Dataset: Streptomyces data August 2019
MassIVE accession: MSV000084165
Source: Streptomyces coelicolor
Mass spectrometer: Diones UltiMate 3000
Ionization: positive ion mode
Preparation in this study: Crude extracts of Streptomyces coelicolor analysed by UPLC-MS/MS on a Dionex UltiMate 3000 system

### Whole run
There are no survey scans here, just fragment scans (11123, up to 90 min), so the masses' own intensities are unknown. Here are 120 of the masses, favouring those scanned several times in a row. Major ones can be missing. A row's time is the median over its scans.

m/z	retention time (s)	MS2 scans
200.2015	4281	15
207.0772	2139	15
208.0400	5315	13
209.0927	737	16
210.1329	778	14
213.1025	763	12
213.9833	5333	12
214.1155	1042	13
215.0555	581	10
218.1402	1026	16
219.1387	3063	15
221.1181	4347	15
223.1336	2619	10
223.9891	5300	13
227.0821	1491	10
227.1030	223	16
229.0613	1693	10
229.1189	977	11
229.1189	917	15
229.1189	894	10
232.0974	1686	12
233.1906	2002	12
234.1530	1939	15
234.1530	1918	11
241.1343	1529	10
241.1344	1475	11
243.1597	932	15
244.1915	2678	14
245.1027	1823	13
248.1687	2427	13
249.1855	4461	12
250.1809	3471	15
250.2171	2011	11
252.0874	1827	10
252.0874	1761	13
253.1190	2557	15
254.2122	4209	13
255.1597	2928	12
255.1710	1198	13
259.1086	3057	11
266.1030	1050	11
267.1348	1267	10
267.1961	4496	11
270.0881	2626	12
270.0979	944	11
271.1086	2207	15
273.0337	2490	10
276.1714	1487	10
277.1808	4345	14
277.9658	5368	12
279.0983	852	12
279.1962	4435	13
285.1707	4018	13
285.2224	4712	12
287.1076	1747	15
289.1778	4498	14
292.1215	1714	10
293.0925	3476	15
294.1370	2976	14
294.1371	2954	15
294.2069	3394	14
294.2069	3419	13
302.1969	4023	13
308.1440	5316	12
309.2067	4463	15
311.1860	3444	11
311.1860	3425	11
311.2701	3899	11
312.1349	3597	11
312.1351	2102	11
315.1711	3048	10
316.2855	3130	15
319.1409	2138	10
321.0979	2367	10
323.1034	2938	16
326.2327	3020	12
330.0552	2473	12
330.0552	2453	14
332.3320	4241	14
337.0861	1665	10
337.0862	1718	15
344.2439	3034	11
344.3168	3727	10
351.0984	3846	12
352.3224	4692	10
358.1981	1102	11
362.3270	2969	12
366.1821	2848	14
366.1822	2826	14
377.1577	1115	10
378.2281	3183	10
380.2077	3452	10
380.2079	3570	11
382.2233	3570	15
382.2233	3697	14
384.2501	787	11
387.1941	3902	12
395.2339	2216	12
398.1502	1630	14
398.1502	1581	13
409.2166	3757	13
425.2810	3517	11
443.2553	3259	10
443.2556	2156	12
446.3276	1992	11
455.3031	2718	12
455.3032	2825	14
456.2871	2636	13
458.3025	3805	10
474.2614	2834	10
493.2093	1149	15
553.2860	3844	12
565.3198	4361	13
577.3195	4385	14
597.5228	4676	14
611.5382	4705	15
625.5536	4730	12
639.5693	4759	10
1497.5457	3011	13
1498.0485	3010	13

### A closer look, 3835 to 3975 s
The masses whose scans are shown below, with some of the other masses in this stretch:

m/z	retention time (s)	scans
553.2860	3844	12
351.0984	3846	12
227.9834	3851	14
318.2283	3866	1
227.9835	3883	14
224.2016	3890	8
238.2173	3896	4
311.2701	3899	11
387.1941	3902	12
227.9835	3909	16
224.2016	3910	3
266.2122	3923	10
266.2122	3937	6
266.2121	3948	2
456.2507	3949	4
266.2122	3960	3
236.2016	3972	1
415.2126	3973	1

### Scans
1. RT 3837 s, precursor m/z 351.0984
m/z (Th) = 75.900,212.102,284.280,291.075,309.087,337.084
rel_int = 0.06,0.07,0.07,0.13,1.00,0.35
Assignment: Likely formula C19H14N2O5 ([M+H]+, ion C19H15N2O5+).
Structure candidates for C19H14N2O5 [M+H]+, most likely first: COC(=O)c1cc2c([nH]c3ccccc32)c(-c2ccc(C(=O)OC)o2)n1 (in silico): 16%; none of these: 84%
Annotated peaks: m/z 309.087 C17H13N2O4+ (C2H2O lost)

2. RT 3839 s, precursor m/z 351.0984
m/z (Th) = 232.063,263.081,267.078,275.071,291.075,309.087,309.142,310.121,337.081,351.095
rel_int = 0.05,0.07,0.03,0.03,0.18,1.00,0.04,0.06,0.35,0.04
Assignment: Likely formula C19H14N2O5 ([M+H]+, ion C19H15N2O5+).
Structure candidates for C19H14N2O5 [M+H]+, most likely first: COC(=O)c1cc2c([nH]c3ccccc32)c(-c2ccc(C(=O)OC)o2)n1 (in silico): 16%; none of these: 84%
Annotated peaks: m/z 351.095 C19H15N2O5+ precursor; m/z 309.087 C17H13N2O4+ (C2H2O lost); m/z 263.081 C16H11N2O2+ (C3H4O3 lost)

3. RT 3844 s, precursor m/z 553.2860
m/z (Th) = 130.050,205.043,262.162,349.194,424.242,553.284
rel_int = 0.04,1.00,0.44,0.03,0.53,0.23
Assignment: Tentative formulas, best first: C30H41N4O4S+, score 0.12. Precursor loses C5H7NO3 to 424.242.

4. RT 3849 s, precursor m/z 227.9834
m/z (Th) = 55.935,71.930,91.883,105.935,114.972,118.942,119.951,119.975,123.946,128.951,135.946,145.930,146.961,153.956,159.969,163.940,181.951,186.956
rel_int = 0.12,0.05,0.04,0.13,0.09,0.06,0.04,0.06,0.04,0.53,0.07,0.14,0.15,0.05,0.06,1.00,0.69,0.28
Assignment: Likely inorganic or metal-containing ion.

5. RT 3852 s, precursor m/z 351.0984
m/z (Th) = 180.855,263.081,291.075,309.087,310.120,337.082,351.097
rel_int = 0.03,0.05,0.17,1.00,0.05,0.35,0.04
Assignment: Likely formula C19H14N2O5 ([M+H]+, ion C19H15N2O5+).
Structure candidates for C19H14N2O5 [M+H]+, most likely first: COC(=O)c1cc2c([nH]c3ccccc32)c(-c2ccc(C(=O)OC)o2)n1 (in silico): 16%; none of these: 84%
Annotated peaks: m/z 351.097 C19H15N2O5+ precursor; m/z 337.082 C18H13N2O5+ (CH2 lost); m/z 309.087 C17H13N2O4+ (C2H2O lost)

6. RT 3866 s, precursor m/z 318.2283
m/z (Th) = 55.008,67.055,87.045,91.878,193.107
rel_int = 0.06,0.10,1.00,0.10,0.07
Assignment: Ion formula C16H32NO5+; adduct and structure open.
Annotated peaks: m/z 193.107 C8H17O5+ (C8H15N lost); m/z 87.045 C4H7O2+; m/z 67.055 C5H7+

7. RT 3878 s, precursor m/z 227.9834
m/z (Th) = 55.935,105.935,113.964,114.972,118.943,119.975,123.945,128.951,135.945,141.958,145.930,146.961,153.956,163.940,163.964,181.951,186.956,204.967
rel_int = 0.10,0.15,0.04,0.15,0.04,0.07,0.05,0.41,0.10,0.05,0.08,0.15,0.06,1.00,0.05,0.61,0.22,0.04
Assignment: Likely inorganic or metal-containing ion.

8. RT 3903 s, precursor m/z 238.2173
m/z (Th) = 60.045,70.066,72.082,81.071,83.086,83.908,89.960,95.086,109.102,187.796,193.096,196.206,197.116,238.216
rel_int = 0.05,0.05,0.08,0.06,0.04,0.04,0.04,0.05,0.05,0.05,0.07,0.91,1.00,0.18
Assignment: Best ion formula, uncertain: C15H28NO+.

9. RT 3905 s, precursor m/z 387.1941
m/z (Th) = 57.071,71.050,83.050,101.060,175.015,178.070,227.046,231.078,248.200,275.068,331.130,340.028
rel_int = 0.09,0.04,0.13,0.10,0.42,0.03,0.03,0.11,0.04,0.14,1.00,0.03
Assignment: Best ion formula, uncertain: C21H27N2O5+.

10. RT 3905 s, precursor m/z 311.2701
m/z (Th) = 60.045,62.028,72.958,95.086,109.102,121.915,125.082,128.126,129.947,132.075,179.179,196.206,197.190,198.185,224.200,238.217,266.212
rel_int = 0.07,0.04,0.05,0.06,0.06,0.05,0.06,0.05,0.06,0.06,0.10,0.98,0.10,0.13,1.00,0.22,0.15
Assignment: Tentative formulas, best first: C18H35N2O2+, score 0.78. If C18H35N2O2+: peaks explained: 266.212 C16H28NO2+, 238.217 C15H28NO+, 224.200 C14H26NO+, 198.185 C12H24NO+, 197.190 C13H25O+, 196.206 C13H26N+, 179.179 C13H23+, 109.102 C8H13+, 95.086 C7H11+. Precursor loses C2H7N to 266.212.

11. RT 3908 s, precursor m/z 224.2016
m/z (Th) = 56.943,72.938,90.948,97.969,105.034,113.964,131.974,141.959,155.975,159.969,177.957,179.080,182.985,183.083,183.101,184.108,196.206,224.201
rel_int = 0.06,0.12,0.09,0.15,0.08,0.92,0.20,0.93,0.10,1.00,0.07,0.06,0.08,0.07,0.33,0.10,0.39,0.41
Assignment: Best ion formula, uncertain: C14H26NO+. Possibly formed in the source. Much of the strong signal is not assigned to this ion.

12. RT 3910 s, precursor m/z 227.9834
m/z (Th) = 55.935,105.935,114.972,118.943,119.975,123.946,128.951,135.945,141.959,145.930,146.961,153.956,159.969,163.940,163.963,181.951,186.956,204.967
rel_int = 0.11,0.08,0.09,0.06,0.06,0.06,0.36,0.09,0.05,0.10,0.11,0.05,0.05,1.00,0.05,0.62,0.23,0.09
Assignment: Likely inorganic or metal-containing ion.

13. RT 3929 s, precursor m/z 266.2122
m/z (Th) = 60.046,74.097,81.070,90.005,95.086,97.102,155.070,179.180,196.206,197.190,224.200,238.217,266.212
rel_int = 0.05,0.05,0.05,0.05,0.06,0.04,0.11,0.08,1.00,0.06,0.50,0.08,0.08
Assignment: Ion formula C16H28NO2+; adduct and structure open.
Annotated peaks: m/z 266.212 C16H28NO2+ precursor; m/z 238.217 C15H28NO+ (CO lost); m/z 224.200 C14H26NO+ (C2H2O lost); m/z 197.190 C13H25O+ (C3H3NO lost); m/z 196.206 C13H26N+ (C3H2O2 lost); m/z 179.180 C13H23+ (C3H5NO2 lost); m/z 95.086 C7H11+ (C9H17NO2 lost); m/z 81.070 C6H9+ (C10H19NO2 lost); m/z 74.097 C4H12N+ (C12H16O2 lost)

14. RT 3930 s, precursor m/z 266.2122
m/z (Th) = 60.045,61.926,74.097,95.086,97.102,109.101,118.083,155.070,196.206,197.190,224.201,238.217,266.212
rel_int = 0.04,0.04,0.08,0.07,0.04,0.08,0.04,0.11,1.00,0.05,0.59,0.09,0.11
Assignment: Ion formula C16H28NO2+; adduct and structure open.
Annotated peaks: m/z 266.212 C16H28NO2+ precursor; m/z 238.217 C15H28NO+ (CO lost); m/z 224.201 C14H26NO+ (C2H2O lost); m/z 197.190 C13H25O+ (C3H3NO lost); m/z 196.206 C13H26N+ (C3H2O2 lost); m/z 109.101 C8H13+ (C8H15NO2 lost); m/z 97.102 C7H13+ (C9H15NO2 lost); m/z 95.086 C7H11+ (C9H17NO2 lost); m/z 74.097 C4H12N+ (C12H16O2 lost); m/z 60.045 C2H6NO+

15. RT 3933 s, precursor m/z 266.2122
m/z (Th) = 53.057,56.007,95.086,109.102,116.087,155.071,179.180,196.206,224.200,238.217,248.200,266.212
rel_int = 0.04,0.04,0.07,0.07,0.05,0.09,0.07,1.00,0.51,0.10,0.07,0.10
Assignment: Ion formula C16H28NO2+; adduct and structure open.
Annotated peaks: m/z 266.212 C16H28NO2+ precursor; m/z 248.200 C16H26NO+ (H2O lost); m/z 238.217 C15H28NO+ (CO lost); m/z 224.200 C14H26NO+ (C2H2O lost); m/z 196.206 C13H26N+ (C3H2O2 lost); m/z 179.180 C13H23+ (C3H5NO2 lost); m/z 95.086 C7H11+ (C9H17NO2 lost)

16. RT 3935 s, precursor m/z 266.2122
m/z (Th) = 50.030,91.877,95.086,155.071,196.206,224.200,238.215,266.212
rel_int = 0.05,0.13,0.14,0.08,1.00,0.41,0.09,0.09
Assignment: Ion formula C16H28NO2+; adduct and structure open.
Annotated peaks: m/z 266.212 C16H28NO2+ precursor; m/z 224.200 C14H26NO+ (C2H2O lost); m/z 196.206 C13H26N+ (C3H2O2 lost); m/z 95.086 C7H11+ (C9H17NO2 lost)

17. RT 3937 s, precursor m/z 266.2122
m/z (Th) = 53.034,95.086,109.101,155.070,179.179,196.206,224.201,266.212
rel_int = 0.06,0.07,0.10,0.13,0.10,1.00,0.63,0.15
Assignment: Ion formula C16H28NO2+; adduct and structure open.
Annotated peaks: m/z 266.212 C16H28NO2+ precursor; m/z 224.201 C14H26NO+ (C2H2O lost); m/z 196.206 C13H26N+ (C3H2O2 lost); m/z 179.179 C13H23+ (C3H5NO2 lost); m/z 109.101 C8H13+ (C8H15NO2 lost); m/z 95.086 C7H11+ (C9H17NO2 lost)

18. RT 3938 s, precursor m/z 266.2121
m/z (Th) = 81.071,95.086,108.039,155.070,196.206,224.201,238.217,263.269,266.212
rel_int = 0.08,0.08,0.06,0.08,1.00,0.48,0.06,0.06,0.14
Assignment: Ion formula C16H28NO2+; adduct and structure open.
Annotated peaks: m/z 266.212 C16H28NO2+ precursor; m/z 238.217 C15H28NO+ (CO lost); m/z 224.201 C14H26NO+ (C2H2O lost); m/z 196.206 C13H26N+ (C3H2O2 lost); m/z 95.086 C7H11+ (C9H17NO2 lost); m/z 81.071 C6H9+ (C10H19NO2 lost)

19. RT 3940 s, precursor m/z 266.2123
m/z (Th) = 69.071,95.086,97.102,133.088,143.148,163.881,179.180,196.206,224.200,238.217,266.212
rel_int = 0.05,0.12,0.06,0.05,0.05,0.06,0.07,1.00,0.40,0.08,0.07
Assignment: Ion formula C16H28NO2+; adduct and structure open.
Annotated peaks: m/z 266.212 C16H28NO2+ precursor; m/z 238.217 C15H28NO+ (CO lost); m/z 224.200 C14H26NO+ (C2H2O lost); m/z 196.206 C13H26N+ (C3H2O2 lost); m/z 179.180 C13H23+ (C3H5NO2 lost); m/z 95.086 C7H11+ (C9H17NO2 lost)

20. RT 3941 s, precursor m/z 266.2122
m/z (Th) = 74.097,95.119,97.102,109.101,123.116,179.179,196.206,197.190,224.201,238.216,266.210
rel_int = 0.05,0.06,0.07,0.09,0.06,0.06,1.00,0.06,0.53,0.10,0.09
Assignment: Ion formula C16H28NO2+; adduct and structure open.
Annotated peaks: m/z 266.210 C16H28NO2+ precursor; m/z 238.216 C15H28NO+ (CO lost); m/z 224.201 C14H26NO+ (C2H2O lost); m/z 197.190 C13H25O+ (C3H3NO lost); m/z 196.206 C13H26N+ (C3H2O2 lost); m/z 179.179 C13H23+ (C3H5NO2 lost); m/z 123.116 C9H15+ (C7H13NO2 lost); m/z 109.101 C8H13+ (C8H15NO2 lost); m/z 97.102 C7H13+ (C9H15NO2 lost); m/z 74.097 C4H12N+ (C12H16O2 lost)

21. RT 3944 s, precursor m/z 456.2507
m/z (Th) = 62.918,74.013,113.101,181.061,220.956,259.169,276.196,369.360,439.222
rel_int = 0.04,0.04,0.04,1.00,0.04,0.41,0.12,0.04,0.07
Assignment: Ion formula C25H34N3O5+; adduct and structure open.
Annotated peaks: m/z 276.196 C17H26NO2+ (C8H8N2O3 lost); m/z 259.169 C17H23O2+ (C8H11N3O3 lost); m/z 181.061 C8H9N2O3+

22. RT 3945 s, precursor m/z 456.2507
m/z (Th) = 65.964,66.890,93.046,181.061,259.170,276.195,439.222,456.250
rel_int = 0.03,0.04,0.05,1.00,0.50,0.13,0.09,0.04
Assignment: Ion formula C25H34N3O5+; adduct and structure open.
Annotated peaks: m/z 456.250 C25H34N3O5+ precursor; m/z 259.170 C17H23O2+ (C8H11N3O3 lost); m/z 181.061 C8H9N2O3+; m/z 93.046 C5H5N2+

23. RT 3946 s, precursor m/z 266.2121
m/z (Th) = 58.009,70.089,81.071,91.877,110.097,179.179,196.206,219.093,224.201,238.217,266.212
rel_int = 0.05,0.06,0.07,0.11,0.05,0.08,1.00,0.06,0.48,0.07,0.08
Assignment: Ion formula C16H28NO2+; adduct and structure open.
Annotated peaks: m/z 266.212 C16H28NO2+ precursor; m/z 238.217 C15H28NO+ (CO lost); m/z 224.201 C14H26NO+ (C2H2O lost); m/z 196.206 C13H26N+ (C3H2O2 lost); m/z 110.097 C7H12N+ (C9H16O2 lost); m/z 81.071 C6H9+ (C10H19NO2 lost)

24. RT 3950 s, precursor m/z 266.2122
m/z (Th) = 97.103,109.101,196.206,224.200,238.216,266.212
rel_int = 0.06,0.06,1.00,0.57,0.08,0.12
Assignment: Ion formula C16H28NO2+; adduct and structure open.
Annotated peaks: m/z 266.212 C16H28NO2+ precursor; m/z 224.200 C14H26NO+ (C2H2O lost); m/z 196.206 C13H26N+ (C3H2O2 lost); m/z 109.101 C8H13+ (C8H15NO2 lost)

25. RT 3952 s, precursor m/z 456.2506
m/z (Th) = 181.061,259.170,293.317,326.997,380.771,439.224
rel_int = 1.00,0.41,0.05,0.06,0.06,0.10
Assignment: Ion formula C25H34N3O5+; adduct and structure open.
Annotated peaks: m/z 439.224 C25H31N2O5+ (NH3 lost); m/z 259.170 C17H23O2+ (C8H11N3O3 lost); m/z 181.061 C8H9N2O3+

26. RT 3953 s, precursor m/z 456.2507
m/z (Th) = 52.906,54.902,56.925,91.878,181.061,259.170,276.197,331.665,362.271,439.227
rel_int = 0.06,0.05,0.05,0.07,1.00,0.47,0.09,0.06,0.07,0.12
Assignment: Ion formula C25H34N3O5+; adduct and structure open.
Annotated peaks: m/z 276.197 C17H26NO2+ (C8H8N2O3 lost); m/z 259.170 C17H23O2+ (C8H11N3O3 lost); m/z 181.061 C8H9N2O3+

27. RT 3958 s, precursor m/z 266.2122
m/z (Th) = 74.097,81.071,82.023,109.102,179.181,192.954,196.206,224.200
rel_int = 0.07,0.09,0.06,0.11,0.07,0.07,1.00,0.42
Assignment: Ion formula C16H28NO2+; adduct and structure open.
Annotated peaks: m/z 224.200 C14H26NO+ (C2H2O lost); m/z 196.206 C13H26N+ (C3H2O2 lost); m/z 109.102 C8H13+ (C8H15NO2 lost); m/z 81.071 C6H9+ (C10H19NO2 lost); m/z 74.097 C4H12N+ (C12H16O2 lost)

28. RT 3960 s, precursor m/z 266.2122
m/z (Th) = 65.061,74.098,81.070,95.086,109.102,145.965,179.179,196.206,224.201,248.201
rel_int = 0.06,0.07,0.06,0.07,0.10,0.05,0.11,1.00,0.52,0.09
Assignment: Ion formula C16H28NO2+; adduct and structure open.
Annotated peaks: m/z 248.201 C16H26NO+ (H2O lost); m/z 224.201 C14H26NO+ (C2H2O lost); m/z 196.206 C13H26N+ (C3H2O2 lost); m/z 179.179 C13H23+ (C3H5NO2 lost); m/z 109.102 C8H13+ (C8H15NO2 lost); m/z 95.086 C7H11+ (C9H17NO2 lost); m/z 81.070 C6H9+ (C10H19NO2 lost)

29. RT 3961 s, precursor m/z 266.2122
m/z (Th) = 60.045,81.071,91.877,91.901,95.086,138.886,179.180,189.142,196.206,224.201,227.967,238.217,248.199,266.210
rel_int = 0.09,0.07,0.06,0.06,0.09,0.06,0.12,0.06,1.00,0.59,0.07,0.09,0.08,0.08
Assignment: Ion formula C16H28NO2+; adduct and structure open.
Annotated peaks: m/z 266.210 C16H28NO2+ precursor; m/z 238.217 C15H28NO+ (CO lost); m/z 224.201 C14H26NO+ (C2H2O lost); m/z 196.206 C13H26N+ (C3H2O2 lost); m/z 179.180 C13H23+ (C3H5NO2 lost); m/z 95.086 C7H11+ (C9H17NO2 lost); m/z 81.071 C6H9+ (C10H19NO2 lost); m/z 60.045 C2H6NO+

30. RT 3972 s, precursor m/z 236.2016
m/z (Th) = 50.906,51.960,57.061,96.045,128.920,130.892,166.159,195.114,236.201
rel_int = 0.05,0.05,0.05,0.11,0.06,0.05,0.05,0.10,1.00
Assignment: Best ion formula, uncertain: C15H26NO+.

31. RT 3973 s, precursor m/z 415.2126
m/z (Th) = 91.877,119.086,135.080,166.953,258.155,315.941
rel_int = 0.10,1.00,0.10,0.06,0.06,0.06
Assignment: Best ion formula, uncertain: C24H31O6+.
Structure candidates, most likely first: Dimethyldibenzylidene sorbitol, Cc1ccc(C2OC3COC(c4ccc(C)c(C)c4)OC3C(C(O)CO)O2)cc1C as [M+H]+: 28%; CCc1ccc(C2OC3COC(c4ccc(CC)cc4)OC3C(C(O)CO)O2)cc1 as [M+H]+: 14%; Schizandrin, COc1cc2c(c(OC)c1OC)-c1c(cc(OC)c(OC)c1OC)CC(C)(O)C(C)C2 as [M+H-H2O]+: 12%; none of these: 46%
Annotated peaks: m/z 135.080 C9H11O+; m/z 119.086 C9H11+

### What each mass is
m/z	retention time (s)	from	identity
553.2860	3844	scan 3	no label
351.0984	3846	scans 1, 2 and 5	probably C19H14N2O5 [M+H]+
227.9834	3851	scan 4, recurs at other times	probably an inorganic or metal-containing ion (perhaps background, or a peak's tail)
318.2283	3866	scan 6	C16H32NO5+
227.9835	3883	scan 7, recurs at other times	probably an inorganic or metal-containing ion (perhaps background, or a peak's tail)
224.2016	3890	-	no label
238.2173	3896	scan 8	tentatively C15H28NO+
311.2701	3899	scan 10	no label
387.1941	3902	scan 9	tentatively C21H27N2O5+
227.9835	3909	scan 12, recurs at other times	probably an inorganic or metal-containing ion (perhaps background, or a peak's tail)
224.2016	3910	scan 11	tentatively C14H26NO+ (the spectrum may be mixed)
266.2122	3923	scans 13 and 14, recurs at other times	C16H28NO2+ (perhaps background, or a peak's tail)
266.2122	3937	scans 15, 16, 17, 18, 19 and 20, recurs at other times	C16H28NO2+ (perhaps background, or a peak's tail)
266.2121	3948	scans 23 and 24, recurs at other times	C16H28NO2+ (perhaps background, or a peak's tail)
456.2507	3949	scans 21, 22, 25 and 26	C25H34N3O5+
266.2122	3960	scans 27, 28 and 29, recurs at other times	C16H28NO2+ (perhaps background, or a peak's tail)
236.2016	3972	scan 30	tentatively C15H26NO+
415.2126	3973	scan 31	tentatively C24H31O6+